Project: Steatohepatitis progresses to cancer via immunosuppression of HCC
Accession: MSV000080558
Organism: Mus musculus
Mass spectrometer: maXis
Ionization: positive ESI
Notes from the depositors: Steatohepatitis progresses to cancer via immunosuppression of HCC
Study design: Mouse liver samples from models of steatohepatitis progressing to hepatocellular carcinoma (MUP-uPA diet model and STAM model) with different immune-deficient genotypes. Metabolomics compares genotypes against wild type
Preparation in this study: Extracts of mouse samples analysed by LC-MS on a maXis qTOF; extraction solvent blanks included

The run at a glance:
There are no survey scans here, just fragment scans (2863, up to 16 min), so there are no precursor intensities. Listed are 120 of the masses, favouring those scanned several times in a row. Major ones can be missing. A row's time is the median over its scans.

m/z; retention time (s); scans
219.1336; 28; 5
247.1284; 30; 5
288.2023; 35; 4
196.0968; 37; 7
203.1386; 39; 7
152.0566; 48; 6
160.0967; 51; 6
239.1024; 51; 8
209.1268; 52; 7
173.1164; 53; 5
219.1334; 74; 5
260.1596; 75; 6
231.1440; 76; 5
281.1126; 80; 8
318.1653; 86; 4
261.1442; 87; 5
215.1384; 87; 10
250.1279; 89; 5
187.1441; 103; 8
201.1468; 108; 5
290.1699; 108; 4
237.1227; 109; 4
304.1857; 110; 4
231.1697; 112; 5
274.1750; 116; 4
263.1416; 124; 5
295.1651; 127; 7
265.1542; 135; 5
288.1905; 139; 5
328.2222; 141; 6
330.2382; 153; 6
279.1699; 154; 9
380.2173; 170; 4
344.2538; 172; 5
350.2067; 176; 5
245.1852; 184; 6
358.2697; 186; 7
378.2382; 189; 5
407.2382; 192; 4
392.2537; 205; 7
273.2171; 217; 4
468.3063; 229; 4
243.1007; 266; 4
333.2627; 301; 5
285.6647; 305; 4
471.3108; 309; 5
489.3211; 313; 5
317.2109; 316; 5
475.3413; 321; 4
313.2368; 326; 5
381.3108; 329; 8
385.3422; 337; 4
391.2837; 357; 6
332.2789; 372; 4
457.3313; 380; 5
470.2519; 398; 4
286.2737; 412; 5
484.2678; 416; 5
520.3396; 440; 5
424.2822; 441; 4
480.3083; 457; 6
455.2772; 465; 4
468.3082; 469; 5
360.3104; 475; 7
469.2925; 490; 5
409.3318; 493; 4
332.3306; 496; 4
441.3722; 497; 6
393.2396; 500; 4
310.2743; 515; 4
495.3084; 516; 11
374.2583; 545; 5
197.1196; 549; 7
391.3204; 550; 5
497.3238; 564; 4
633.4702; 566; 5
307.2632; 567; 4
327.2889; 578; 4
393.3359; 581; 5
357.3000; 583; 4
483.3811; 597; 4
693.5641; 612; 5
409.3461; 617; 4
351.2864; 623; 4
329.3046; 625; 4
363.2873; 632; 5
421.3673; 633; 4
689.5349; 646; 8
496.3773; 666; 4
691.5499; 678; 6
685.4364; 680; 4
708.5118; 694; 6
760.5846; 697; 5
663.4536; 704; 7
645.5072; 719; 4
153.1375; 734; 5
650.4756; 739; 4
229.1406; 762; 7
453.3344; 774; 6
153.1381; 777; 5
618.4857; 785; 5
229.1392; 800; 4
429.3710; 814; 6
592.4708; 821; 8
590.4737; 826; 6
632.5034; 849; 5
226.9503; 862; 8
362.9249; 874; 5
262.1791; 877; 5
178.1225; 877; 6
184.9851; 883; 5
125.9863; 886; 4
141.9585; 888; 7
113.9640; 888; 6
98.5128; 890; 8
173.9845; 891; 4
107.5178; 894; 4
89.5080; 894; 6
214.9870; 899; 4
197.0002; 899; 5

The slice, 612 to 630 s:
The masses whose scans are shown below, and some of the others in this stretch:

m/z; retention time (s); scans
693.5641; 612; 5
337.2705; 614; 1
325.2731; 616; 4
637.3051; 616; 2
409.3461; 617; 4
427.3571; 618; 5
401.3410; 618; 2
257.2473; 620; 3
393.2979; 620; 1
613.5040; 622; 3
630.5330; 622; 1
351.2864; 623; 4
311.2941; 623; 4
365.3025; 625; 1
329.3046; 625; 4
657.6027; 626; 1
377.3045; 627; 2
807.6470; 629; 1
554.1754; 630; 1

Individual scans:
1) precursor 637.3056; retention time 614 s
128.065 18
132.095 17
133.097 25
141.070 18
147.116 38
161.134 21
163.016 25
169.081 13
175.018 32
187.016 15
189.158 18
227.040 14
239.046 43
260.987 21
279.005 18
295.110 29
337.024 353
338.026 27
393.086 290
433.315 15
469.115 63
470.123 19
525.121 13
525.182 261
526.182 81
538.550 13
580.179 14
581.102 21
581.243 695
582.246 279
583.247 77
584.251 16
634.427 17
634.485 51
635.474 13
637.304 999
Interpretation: Tentative composition C33H51O8P2+.
Annotated peaks: 147.116 C11H15+; 239.046 C11H12O4P+; 393.086 C15H23O8P2+; 469.115 C21H27O8P2+ (C12H24 lost); 581.243 C29H43O8P2+ (C4H8 lost); 637.304 precursor
Structure candidates for C33H50O8P2 [M+H]+, most likely first: CC(C)(C)c1ccc(OP2(=O)OCC3(CO2)COP(=O)(Oc2ccc(C(C)(C)C)cc2C(C)(C)C)OC3)c(C(C)(C)C)c1 (0.47); other (0.53)

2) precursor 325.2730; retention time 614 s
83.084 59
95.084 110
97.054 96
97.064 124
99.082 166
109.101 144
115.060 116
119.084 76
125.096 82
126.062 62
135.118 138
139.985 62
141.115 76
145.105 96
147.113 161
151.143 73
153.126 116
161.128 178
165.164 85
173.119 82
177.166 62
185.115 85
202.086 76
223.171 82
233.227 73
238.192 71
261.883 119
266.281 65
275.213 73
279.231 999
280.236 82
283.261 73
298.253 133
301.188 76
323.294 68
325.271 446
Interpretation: Composition C20H37O3+; not identified further.
Annotated peaks: 109.101 C8H13+; 125.096 C8H13O+; 135.118 C10H15+ (C10H22O3 lost); 153.126 C10H17O+ (C10H20O2 lost); 165.164 C12H21+ (C8H16O3 lost); 233.227 C17H29+ (C3H8O3 lost); 279.231 C18H31O2+ (C2H6O lost); 283.261 C18H35O2+ (C2H2O lost); 325.271 precursor

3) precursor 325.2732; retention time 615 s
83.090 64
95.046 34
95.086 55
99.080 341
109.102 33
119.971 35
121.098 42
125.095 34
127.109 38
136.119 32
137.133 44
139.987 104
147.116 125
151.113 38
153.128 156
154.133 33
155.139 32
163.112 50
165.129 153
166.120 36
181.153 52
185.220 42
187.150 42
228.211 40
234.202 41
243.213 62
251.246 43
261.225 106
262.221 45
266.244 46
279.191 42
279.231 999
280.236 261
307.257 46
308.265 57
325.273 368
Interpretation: A weak lead: FA 20:2;O, C20H36O3, [M+H]+. A better scan would help confirm this.
Annotated peaks: 95.086 C7H11+; 99.080 C6H11O+; 137.133 C10H17+ (C10H20O3 lost); 147.116 C11H15+; 153.128 C10H17O+ (C10H20O2 lost); 163.112 C11H15O+; 279.231 C18H31O2+ (C2H6O lost); 325.273 precursor

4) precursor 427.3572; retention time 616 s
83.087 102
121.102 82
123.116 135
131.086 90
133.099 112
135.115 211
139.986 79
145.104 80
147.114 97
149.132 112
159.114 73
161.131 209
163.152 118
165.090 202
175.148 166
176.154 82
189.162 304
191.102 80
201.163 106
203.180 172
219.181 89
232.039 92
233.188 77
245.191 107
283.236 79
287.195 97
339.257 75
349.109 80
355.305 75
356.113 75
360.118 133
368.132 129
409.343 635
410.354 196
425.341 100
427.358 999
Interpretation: Tentative composition C29H47O2+.

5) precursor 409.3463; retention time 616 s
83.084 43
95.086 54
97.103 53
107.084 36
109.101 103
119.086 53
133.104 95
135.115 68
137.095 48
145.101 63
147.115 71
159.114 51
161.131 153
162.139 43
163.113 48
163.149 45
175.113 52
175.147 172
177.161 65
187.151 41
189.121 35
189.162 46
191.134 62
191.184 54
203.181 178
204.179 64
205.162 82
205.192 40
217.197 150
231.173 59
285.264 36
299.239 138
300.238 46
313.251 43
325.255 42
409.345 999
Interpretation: Tentative composition C29H45O+.

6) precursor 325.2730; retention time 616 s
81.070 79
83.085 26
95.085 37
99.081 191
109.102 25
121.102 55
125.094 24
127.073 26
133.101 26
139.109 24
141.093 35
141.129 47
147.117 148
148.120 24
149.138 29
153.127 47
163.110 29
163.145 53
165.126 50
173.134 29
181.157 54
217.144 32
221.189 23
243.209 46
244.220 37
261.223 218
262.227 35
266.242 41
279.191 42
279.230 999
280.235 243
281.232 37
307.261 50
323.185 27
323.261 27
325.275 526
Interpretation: Small ions: 99.081 C6H11O+, 81.070 C6H9+. Formula: undetermined. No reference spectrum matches.

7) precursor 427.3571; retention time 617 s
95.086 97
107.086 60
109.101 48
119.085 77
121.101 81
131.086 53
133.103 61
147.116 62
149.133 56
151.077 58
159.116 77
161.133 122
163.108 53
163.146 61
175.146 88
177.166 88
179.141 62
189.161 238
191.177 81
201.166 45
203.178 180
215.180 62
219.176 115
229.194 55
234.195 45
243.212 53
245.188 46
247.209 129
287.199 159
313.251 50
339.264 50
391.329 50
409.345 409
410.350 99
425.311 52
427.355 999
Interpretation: Composition C29H47O2+; not identified further. A better scan would help confirm this.

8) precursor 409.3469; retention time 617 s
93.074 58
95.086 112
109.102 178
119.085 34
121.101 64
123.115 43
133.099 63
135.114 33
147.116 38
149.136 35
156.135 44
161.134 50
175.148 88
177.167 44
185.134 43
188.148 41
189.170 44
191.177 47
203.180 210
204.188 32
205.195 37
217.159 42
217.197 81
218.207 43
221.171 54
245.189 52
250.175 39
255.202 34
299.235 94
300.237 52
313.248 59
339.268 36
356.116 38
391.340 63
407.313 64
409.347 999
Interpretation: Composition C29H45O+; not identified further. A better scan would help confirm this.

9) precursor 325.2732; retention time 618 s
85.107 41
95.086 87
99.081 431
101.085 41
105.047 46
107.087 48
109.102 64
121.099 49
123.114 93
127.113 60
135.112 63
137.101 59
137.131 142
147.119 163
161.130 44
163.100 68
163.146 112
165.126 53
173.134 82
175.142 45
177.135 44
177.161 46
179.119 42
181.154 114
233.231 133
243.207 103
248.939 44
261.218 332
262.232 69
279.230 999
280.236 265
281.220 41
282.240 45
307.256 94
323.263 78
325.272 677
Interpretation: Composition C20H37O3+; not identified further. A better scan would help confirm this.

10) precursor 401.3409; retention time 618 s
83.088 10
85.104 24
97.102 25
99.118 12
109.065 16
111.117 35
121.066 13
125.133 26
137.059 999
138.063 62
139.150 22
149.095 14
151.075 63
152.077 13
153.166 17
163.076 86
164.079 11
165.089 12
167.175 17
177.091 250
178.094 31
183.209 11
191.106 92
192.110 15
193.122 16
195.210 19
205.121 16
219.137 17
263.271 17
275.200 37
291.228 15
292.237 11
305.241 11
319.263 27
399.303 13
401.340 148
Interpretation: Composition C27H45O2+; not identified further. Class: Prenol lipids.
Annotated peaks: 137.059 C8H9O2+; 151.075 C9H11O2+; 177.091 C11H13O2+; 191.106 C12H15O2+; 401.340 precursor

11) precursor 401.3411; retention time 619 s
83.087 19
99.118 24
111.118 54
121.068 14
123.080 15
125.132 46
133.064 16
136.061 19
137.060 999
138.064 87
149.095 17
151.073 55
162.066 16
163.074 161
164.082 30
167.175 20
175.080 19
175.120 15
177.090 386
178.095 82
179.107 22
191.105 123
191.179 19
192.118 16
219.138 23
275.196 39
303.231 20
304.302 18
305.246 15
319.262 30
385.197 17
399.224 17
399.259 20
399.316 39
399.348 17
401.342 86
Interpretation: Composition C27H45O2+; not identified further. A better scan would help confirm this.
Annotated peaks: 125.132 C9H17+; 137.060 C8H9O2+; 163.074 C10H11O2+; 177.090 C11H13O2+; 401.342 precursor
Structure candidates for C27H44O2 [M+H]+, most likely first: CC(=CCCC(C)CCCC1(C)CCc2cc(O)cc(C)c2O1)CCCC(C)C (0.06); CC(C)=CCCC(C)CCCC(C)CCCC1(C)CCc2cc(O)cc(C)c2O1 (0.06); CC(=CCCC1(C)CCc2cc(O)cc(C)c2O1)CCCC(C)CCCC(C)C (0.03); other (0.85)

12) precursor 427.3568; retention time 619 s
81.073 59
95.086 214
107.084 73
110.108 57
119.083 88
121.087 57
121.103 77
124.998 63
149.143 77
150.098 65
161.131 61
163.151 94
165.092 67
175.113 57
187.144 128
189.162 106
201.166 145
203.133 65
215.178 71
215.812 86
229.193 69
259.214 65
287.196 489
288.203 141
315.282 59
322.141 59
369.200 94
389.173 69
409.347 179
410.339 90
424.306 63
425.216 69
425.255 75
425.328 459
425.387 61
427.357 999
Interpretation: Tentative composition C29H47O2+.

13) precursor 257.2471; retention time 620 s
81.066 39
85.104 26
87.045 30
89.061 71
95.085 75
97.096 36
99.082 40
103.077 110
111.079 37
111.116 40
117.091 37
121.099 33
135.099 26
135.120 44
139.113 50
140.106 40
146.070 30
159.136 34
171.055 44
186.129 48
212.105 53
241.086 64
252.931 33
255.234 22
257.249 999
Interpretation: Small ions: 117.091 C6H13O2+, 111.116 C8H15+. Formula: undetermined. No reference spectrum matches.

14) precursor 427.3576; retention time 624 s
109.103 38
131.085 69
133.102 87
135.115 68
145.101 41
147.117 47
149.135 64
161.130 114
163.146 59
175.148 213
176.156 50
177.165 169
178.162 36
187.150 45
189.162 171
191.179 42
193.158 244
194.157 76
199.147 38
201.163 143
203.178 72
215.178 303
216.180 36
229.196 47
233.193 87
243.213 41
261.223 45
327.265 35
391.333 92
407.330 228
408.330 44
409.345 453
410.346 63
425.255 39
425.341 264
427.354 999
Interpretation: Composition C29H47O2+; not identified further. A better scan would help confirm this.

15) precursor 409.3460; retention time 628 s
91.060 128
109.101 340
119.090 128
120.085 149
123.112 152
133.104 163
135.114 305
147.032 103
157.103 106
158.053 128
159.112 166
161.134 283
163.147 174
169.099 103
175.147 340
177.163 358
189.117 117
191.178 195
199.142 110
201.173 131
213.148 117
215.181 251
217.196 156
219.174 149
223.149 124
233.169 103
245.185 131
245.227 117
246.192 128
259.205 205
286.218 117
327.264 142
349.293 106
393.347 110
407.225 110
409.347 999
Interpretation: Tentative composition C29H45O+.

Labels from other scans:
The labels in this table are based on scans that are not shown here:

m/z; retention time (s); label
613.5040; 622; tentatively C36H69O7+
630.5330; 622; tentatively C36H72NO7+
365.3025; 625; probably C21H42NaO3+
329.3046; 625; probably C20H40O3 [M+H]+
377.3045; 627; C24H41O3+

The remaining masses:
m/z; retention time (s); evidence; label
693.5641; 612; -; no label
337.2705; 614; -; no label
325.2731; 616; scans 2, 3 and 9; tentatively FA 20:2;O, C20H36O3 [M+H]+
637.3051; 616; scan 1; tentatively C33H51O8P2+
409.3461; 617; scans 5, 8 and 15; tentatively C29H45O+
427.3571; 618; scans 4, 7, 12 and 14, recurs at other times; tentatively C29H47O2+ (perhaps background, or a peak's tail)
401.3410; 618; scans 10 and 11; C27H45O2+
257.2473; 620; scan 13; no label
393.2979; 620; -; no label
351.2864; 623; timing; probably [M+Na]+ of the molecule that gives 329.3046 (C20H40O3)
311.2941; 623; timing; probably [M+H-H2O]+ of the molecule that gives 329.3046 (C20H40O3)
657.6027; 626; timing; probably [2M+H]+ of the molecule that gives 329.3046 (C20H40O3)
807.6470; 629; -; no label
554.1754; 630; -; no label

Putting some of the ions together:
- At 625 s, 4 masses probably come from one molecule, C20H40O3: 329.3046 [M+H]+, 351.2864 [M+Na]+, 311.2941 [M+H-H2O]+ and 657.6027 [2M+H]+.